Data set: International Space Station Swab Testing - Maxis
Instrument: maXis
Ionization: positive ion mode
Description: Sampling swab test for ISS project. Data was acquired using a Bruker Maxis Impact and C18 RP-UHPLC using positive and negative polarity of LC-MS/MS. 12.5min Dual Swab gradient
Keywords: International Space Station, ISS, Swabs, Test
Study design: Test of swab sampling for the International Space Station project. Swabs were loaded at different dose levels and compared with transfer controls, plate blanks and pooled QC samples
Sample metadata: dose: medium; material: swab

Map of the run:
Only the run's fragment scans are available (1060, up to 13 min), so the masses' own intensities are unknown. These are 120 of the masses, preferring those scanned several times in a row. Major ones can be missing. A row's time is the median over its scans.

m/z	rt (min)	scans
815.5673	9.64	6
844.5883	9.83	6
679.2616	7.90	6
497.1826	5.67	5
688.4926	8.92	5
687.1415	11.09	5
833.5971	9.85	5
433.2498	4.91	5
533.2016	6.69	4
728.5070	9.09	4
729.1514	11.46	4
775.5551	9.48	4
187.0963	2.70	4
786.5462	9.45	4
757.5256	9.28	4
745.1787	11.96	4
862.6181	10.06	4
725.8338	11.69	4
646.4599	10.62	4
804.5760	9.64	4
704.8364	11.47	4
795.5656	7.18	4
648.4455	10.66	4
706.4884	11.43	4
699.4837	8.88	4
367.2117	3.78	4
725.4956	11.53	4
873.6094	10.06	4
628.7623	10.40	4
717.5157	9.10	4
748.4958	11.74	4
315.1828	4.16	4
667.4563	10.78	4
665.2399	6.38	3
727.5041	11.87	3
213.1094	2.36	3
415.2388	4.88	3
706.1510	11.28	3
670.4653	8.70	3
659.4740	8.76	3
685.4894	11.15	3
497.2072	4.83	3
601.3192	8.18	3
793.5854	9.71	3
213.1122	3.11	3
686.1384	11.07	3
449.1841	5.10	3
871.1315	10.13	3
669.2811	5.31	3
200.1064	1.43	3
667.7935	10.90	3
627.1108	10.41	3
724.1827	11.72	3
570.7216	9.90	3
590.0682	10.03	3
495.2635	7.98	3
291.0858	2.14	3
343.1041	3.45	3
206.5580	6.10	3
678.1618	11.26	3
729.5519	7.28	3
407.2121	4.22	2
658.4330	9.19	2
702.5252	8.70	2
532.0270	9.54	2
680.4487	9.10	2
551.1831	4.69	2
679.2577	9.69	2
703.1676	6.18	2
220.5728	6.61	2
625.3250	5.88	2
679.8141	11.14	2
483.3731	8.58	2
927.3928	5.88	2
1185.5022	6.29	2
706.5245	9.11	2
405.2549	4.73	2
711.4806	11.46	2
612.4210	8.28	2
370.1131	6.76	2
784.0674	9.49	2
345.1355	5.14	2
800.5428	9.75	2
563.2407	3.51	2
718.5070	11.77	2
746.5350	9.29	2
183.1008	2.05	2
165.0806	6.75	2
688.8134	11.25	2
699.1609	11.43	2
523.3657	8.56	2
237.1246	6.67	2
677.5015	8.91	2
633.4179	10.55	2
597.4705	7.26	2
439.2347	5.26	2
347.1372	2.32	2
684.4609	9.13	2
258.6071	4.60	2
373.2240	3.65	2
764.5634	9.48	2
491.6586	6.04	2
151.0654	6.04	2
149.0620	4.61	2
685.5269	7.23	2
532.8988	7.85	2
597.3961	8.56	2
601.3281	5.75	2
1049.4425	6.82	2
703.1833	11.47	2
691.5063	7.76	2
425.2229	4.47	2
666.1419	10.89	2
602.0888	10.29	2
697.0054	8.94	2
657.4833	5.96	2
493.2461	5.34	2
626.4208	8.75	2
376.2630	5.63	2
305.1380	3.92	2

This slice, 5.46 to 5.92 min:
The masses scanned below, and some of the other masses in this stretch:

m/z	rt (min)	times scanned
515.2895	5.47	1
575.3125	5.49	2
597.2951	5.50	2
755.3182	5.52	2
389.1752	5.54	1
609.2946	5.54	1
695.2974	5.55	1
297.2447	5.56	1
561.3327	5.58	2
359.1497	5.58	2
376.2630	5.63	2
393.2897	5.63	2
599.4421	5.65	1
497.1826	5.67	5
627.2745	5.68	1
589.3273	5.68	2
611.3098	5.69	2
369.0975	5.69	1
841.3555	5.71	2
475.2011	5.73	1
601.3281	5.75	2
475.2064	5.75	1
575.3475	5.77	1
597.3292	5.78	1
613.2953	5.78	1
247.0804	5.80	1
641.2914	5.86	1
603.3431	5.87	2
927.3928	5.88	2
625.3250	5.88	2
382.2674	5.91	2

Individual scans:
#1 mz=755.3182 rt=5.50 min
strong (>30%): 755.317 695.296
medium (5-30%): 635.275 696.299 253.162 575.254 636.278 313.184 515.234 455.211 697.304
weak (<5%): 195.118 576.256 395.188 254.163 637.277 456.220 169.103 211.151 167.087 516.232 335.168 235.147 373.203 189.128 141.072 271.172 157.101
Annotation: Ion formula probably C34H52NaO17+. Estimated probability 0.67.
Peak formulas, by exact mass: 195.118 C15H15+; 253.162 C18H21O+; 755.317 C34H52NaO17+ precursor

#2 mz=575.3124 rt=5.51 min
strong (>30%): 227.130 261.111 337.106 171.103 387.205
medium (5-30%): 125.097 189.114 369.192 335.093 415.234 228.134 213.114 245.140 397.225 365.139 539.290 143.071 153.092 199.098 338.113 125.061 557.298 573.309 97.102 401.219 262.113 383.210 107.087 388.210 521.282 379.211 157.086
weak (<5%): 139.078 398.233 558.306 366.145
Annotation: Ion formula probably C28H47O12+.
Peak formulas, by exact mass: 97.102 C7H13+; 107.087 C8H11+; 125.061 C7H9O2+; 125.097 C8H13O+; 143.071 C7H11O3+; 153.092 C9H13O2+; 157.086 C8H13O3+; 171.103 C9H15O3+; 189.114 C9H17O4+; 199.098 C10H15O4+; 213.114 C11H17O4+; 227.130 C12H19O4+; 245.140 C12H21O5+; 261.111 C15H17O4+; 369.192 C19H29O7+; 379.211 C21H31O6+; 383.210 C20H31O7+; 387.205 C19H31O8+; 397.225 C21H33O7+; 401.219 C20H33O8+; 415.234 C21H35O8+; 521.282 C28H41O9+; 539.290 C28H43O10+; 557.298 C28H45O11+

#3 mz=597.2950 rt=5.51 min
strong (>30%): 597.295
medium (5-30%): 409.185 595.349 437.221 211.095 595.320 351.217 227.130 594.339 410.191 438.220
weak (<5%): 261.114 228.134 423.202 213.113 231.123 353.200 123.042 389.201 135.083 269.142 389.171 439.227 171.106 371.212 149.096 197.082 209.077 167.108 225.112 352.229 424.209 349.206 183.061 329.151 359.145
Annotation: Ion formula probably C28H46NaO12+.
Peak formulas, by exact mass: 123.042 C5H8NaO2+; 135.083 C9H11O+; 167.108 C10H15O2+; 209.077 C9H14NaO4+; 213.113 C11H17O4+; 227.130 C12H19O4+; 269.142 C14H21O5+; 349.206 C20H29O5+; 353.200 C19H29O6+; 359.145 C18H24NaO6+; 371.212 C19H31O7+; 389.171 C14H29O12+; 389.201 C15H33O11+; 597.295 C28H46NaO12+ precursor

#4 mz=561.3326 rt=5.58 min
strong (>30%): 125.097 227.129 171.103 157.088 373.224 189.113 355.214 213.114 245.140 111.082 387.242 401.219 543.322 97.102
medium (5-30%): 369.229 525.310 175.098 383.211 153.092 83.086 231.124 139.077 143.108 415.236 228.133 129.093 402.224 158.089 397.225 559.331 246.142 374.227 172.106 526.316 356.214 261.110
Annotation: Ion formula probably C28H49O11+.
Peak formulas, by exact mass: 83.086 C6H11+; 97.102 C7H13+; 111.082 C7H11O+; 125.097 C8H13O+; 129.093 C7H13O2+; 139.077 C8H11O2+; 143.108 C8H15O2+; 153.092 C9H13O2+; 157.088 C8H13O3+; 171.103 C9H15O3+; 175.098 C8H15O4+; 189.113 C9H17O4+; 213.114 C11H17O4+; 227.129 C12H19O4+; 231.124 C11H19O5+; 245.140 C12H21O5+; 355.214 C19H31O6+; 369.229 C20H33O6+; 373.224 C19H33O7+; 383.211 C20H31O7+; 387.242 C20H35O7+; 397.225 C21H33O7+; 401.219 C20H33O8+; 415.236 C21H35O8+; 525.310 C28H45O9+; 543.322 C28H47O10+

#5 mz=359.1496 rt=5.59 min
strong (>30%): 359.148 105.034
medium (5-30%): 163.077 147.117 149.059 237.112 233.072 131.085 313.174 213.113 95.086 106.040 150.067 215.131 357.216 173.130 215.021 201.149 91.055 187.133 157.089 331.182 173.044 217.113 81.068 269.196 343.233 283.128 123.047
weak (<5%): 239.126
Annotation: Ion formula probably C20H23O6+. Estimated probability 0.67.
Peak formulas, by exact mass: 81.068 C6H9+; 91.055 C7H7+; 95.086 C7H11+; 105.034 C7H5O+; 131.085 C10H11+; 147.117 C11H15+; 149.059 C9H9O2+; 163.077 C10H11O2+; 173.044 C7H9O5+; 213.113 C11H17O4+; 237.112 C13H17O4+; 239.126 C13H19O4+; 359.148 C20H23O6+ precursor
Chance of each structure for C20H22O6 [M+H]+: Triethylene glycol dibenzoate, O=C(OCCOCCOCCOC(=O)c1ccccc1)c1ccccc1: 14%; 1-[1-(1-benzoyloxyethoxy)ethoxy]ethyl benzoate, CC(OC(=O)c1ccccc1)OC(C)OC(C)OC(=O)c1ccccc1: 6%; not listed: 80%

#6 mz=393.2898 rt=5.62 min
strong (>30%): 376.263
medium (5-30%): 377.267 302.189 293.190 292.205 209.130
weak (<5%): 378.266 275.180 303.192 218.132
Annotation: Tentatively CC(C)(C)C(=O)Nc1cc(NC(=O)C(C)(C)C)cc(NC(=O)C(C)(C)C)c1 (C21H33N3O3, [M+NH4]+). Estimated probability 0.67. Class: Benzene and substituted derivatives.
Peak formulas, by exact mass: 209.130 C11H17N2O2+; 292.205 C16H26N3O2+; 376.263 C21H34N3O3+
Chance of each structure for C21H33N3O3 [M+NH4]+: CC(C)(C)C(=O)Nc1cc(NC(=O)C(C)(C)C)cc(NC(=O)C(C)(C)C)c1: 67%; N-[3,5-bis(2-methylbutanoylamino)phenyl]-2-methylbutanamide, CCC(C)C(=O)Nc1cc(NC(=O)C(C)CC)cc(NC(=O)C(C)CC)c1: 5%; not listed: 28%

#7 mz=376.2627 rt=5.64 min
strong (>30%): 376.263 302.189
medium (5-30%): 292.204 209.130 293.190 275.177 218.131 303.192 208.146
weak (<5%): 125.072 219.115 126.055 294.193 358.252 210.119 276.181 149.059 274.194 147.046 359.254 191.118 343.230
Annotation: Comes out with scan 6, and together they fit one molecule, C21H33N3O3, as [M+NH4]+ there and [M+H]+ here. Likely CC(C)(C)C(=O)Nc1cc(NC(=O)C(C)(C)C)cc(NC(=O)C(C)(C)C)c1 (C21H33N3O3, [M+H]+). Estimated probability 0.70. Class: Benzene and substituted derivatives.
Peak formulas, by exact mass: 125.072 C6H9N2O+; 126.055 C6H8NO2+; 147.046 C9H7O2+; 149.059 C9H9O2+; 208.146 C11H18N3O+; 209.130 C11H17N2O2+; 218.131 C12H16N3O+; 219.115 C12H15N2O2+; 274.194 C16H24N3O+; 275.177 C16H23N2O2+ (piece *c1cc(NC(=O)C(C)(C)C)cc(NC(=O)C(C)(C)C)c1); 302.189 C17H24N3O2+; 358.252 C21H32N3O2+; 376.263 C21H34N3O3+ precursor
Chance of each structure for C21H33N3O3 [M+H]+: CC(C)(C)C(=O)Nc1cc(NC(=O)C(C)(C)C)cc(NC(=O)C(C)(C)C)c1: 70%; not listed: 30%

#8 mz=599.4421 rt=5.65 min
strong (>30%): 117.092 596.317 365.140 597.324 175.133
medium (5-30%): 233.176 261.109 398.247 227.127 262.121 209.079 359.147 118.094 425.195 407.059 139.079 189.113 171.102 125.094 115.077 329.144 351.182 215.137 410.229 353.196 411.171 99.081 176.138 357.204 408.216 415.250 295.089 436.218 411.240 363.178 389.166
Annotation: Ion formula probably C30H63O11+. This scan alone may not settle the call.

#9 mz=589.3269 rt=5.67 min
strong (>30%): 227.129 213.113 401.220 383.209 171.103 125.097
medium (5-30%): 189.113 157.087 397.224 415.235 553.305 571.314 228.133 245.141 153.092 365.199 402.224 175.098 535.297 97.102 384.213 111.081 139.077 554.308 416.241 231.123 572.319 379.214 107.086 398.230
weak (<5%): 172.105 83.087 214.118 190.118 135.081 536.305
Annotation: Ion formula probably C29H49O12+.
Peak formulas, by exact mass: 83.087 C6H11+; 97.102 C7H13+; 107.086 C8H11+; 111.081 C7H11O+; 125.097 C8H13O+; 139.077 C8H11O2+; 153.092 C9H13O2+; 157.087 C8H13O3+; 171.103 C9H15O3+; 175.098 C8H15O4+; 189.113 C9H17O4+; 213.113 C11H17O4+; 227.129 C12H19O4+; 231.123 C11H19O5+; 245.141 C12H21O5+; 365.199 C20H29O6+; 379.214 C21H31O6+; 383.209 C20H31O7+; 397.224 C21H33O7+; 401.220 C20H33O8+; 415.235 C21H35O8+; 535.297 C29H43O9+; 553.305 C29H45O10+; 571.314 C29H47O11+

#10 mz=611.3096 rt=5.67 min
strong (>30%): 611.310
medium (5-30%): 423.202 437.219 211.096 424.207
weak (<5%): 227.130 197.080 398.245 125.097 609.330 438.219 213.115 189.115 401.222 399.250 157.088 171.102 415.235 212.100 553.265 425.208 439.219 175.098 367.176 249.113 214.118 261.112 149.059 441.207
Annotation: Ion formula probably C29H48NaO12+.
Peak formulas, by exact mass: 125.097 C8H13O+; 157.088 C8H13O3+; 189.115 C9H17O4+; 213.115 C11H17O4+; 227.130 C12H19O4+; 401.222 C20H33O8+; 611.310 C29H48NaO12+ precursor

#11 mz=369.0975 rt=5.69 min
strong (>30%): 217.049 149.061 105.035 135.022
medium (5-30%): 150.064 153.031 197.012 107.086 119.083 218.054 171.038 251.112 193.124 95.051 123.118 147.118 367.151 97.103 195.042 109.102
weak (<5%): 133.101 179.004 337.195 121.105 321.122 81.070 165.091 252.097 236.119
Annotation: Ion formula probably C20H17O7+. The call may need more than this one scan. Estimated probability 0.57.
Peak formulas, by exact mass: 95.051 C6H7O+; 105.035 C7H5O+; 107.086 C8H11+; 149.061 C9H9O2+; 217.049 C12H9O4+

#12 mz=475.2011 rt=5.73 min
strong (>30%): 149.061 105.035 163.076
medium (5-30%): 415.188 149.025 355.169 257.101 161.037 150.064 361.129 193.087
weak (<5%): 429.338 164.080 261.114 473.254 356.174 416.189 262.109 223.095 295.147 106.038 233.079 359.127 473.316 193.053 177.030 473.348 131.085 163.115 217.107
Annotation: Likely formula C25H30O9 ([M+H]+, ion C25H31O9+). Estimated probability 0.84. Class: Benzene and substituted derivatives. This ion alone may not settle the call.
Peak formulas, by exact mass: 105.035 C7H5O+; 149.025 C8H5O3+; 149.061 C9H9O2+; 163.076 C10H11O2+; 193.087 C11H13O3+; 257.101 C12H17O6+; 261.114 C15H17O4+; 361.129 C19H21O7+

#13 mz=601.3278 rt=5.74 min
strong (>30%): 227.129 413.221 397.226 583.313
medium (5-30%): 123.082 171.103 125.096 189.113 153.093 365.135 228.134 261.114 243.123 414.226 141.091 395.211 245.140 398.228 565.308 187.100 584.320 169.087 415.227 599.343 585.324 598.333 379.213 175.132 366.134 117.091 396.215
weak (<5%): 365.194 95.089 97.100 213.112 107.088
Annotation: Likely formula C30H48O12 ([M+H]+, ion C30H49O12+). This scan alone may not settle the call. Estimated probability 0.79.
Peak formulas, by exact mass: 97.100 C7H13+; 117.091 C6H13O2+; 123.082 C8H11O+; 125.096 C8H13O+; 141.091 C8H13O2+; 153.093 C9H13O2+; 169.087 C9H13O3+; 171.103 C9H15O3+; 175.132 C9H19O3+; 189.113 C9H17O4+; 213.112 C11H17O4+; 227.129 C12H19O4+; 243.123 C12H19O5+; 245.140 C12H21O5+; 261.114 C15H17O4+; 365.194 C20H29O6+; 379.213 C21H31O6+; 395.211 C21H31O7+; 397.226 C21H33O7+; 413.221 C21H33O8+; 565.308 C30H45O10+; 583.313 C30H47O11+

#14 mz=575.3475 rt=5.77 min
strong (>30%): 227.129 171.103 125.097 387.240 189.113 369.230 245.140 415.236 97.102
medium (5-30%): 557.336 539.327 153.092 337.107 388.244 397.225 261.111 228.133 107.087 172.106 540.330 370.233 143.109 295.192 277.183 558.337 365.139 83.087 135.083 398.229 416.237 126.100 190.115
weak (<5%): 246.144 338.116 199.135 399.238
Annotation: Ion formula probably C29H51O11+.
Peak formulas, by exact mass: 83.087 C6H11+; 97.102 C7H13+; 107.087 C8H11+; 125.097 C8H13O+; 135.083 C9H11O+; 143.109 C8H15O2+; 153.092 C9H13O2+; 171.103 C9H15O3+; 189.113 C9H17O4+; 227.129 C12H19O4+; 245.140 C12H21O5+; 261.111 C15H17O4+; 277.183 C17H25O3+; 295.192 C17H27O4+; 369.230 C20H33O6+; 387.240 C20H35O7+; 397.225 C21H33O7+; 415.236 C21H35O8+; 539.327 C29H47O9+; 557.336 C29H49O10+

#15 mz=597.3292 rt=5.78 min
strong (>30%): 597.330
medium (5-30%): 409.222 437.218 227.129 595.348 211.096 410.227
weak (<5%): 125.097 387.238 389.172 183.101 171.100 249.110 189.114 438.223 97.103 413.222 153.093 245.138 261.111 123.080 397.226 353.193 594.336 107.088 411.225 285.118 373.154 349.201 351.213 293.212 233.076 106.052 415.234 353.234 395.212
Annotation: Ion formula probably C29H50NaO11+.
Peak formulas, by exact mass: 97.103 C7H13+; 125.097 C8H13O+; 153.093 C9H13O2+; 171.100 C7H16NaO3+; 189.114 C9H17O4+; 227.129 C12H19O4+; 413.222 C21H33O8+; 437.218 C21H34NaO8+; 597.330 C29H50NaO11+ precursor

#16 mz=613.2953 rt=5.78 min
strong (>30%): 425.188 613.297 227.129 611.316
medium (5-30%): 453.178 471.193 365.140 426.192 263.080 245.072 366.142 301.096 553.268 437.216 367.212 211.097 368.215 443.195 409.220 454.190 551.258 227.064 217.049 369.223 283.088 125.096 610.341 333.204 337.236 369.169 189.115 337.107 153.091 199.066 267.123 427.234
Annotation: Ion formula probably C29H50KO11+. This ion alone may not settle the call.

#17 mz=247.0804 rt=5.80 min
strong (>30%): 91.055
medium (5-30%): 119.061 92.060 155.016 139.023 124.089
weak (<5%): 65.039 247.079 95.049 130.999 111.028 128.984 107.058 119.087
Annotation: Likely 1-methyl-4-(4-methylphenyl)sulfonylbenzene, Cc1ccc(S(=O)(=O)c2ccc(C)cc2)cc1 (C14H14O2S, [M+H]+). Estimated probability 0.74. Class: Benzene and substituted derivatives.
Peak formulas, by exact mass: 65.039 C5H5+; 91.055 C7H7+ (piece *c1ccc(C)cc1); 139.023 C7H7OS+; 155.016 C7H7O2S+ (piece *S(=O)(=O)c1ccc(C)cc1); 247.079 C14H15O2S+ precursor
Chance of each structure for C14H14O2S [M+H]+: 1-methyl-4-(4-methylphenyl)sulfonylbenzene, Cc1ccc(S(=O)(=O)c2ccc(C)cc2)cc1: 74%; not listed: 26%

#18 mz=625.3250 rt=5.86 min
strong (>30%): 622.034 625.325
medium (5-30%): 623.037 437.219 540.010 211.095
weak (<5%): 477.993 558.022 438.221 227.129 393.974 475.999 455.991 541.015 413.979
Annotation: Ion formula probably C30H50NaO12+. This ion alone may not settle the call. Some main peaks are unassigned, so the spectrum may be mixed.

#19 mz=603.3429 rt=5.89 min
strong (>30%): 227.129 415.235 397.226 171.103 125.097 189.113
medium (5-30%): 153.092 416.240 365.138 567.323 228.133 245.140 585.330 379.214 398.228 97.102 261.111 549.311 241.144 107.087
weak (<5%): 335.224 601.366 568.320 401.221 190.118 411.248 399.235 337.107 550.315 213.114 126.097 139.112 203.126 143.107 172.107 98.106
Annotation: Ion formula probably C30H51O12+.
Peak formulas, by exact mass: 97.102 C7H13+; 107.087 C8H11+; 125.097 C8H13O+; 153.092 C9H13O2+; 171.103 C9H15O3+; 189.113 C9H17O4+; 227.129 C12H19O4+; 241.144 C13H21O4+; 245.140 C12H21O5+; 261.111 C15H17O4+; 335.224 C20H31O4+; 379.214 C21H31O6+; 397.226 C21H33O7+; 401.221 C20H33O8+; 415.235 C21H35O8+; 549.311 C30H45O9+; 567.323 C30H47O10+; 585.330 C30H49O11+

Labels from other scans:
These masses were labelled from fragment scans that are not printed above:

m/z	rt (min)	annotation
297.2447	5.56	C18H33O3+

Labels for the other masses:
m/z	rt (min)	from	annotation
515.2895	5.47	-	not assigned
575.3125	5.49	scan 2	tentatively C28H47O12+
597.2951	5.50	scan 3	tentatively C28H46NaO12+
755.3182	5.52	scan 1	tentatively C34H52NaO17+
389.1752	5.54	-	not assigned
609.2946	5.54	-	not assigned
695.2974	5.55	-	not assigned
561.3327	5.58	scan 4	tentatively C28H49O11+
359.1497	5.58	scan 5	tentatively C20H23O6+
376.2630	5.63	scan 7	likely CC(C)(C)C(=O)Nc1cc(NC(=O)C(C)(C)C)cc(NC(=O)C(C)(C)C)c1, C21H33N3O3 [M+H]+, usually a lab contaminant
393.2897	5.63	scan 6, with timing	probably [M+NH4]+ of the molecule that gives 376.2630 (C21H33N3O3), usually a lab contaminant
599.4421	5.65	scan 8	tentatively C30H63O11+
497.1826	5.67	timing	probably [M+Na]+ of the molecule that gives 475.2011 (C25H30O9)
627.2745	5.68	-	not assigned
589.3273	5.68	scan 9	tentatively C29H49O12+
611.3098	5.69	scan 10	tentatively C29H48NaO12+
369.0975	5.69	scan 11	tentatively C20H17O7+
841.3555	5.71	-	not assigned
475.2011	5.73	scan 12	probably C25H30O9 [M+H]+
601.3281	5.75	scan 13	probably C30H48O12 [M+H]+
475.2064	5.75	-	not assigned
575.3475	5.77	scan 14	tentatively C29H51O11+
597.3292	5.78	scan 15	tentatively C29H50NaO11+
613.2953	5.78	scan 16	tentatively C29H50KO11+
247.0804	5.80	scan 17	likely 1-methyl-4-(4-methylphenyl)sulfonylbenzene, C14H14O2S [M+H]+, usually a lab contaminant
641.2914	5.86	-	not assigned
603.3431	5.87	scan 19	tentatively C30H51O12+
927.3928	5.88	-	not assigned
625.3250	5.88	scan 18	tentatively C30H50NaO12+ (the spectrum may be mixed)
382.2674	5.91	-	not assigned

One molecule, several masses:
- At 5.63 min, 2 masses probably come from one molecule, likely CC(C)(C)C(=O)Nc1cc(NC(=O)C(C)(C)C)cc(NC(=O)C(C)(C)C)c1 (C21H33N3O3), usually a lab contaminant: 376.2630 [M+H]+ and 393.2897 [M+NH4]+.
- At 5.73 min, 2 masses probably come from one molecule, C25H30O9: 475.2011 [M+H]+ and 497.1826 [M+Na]+.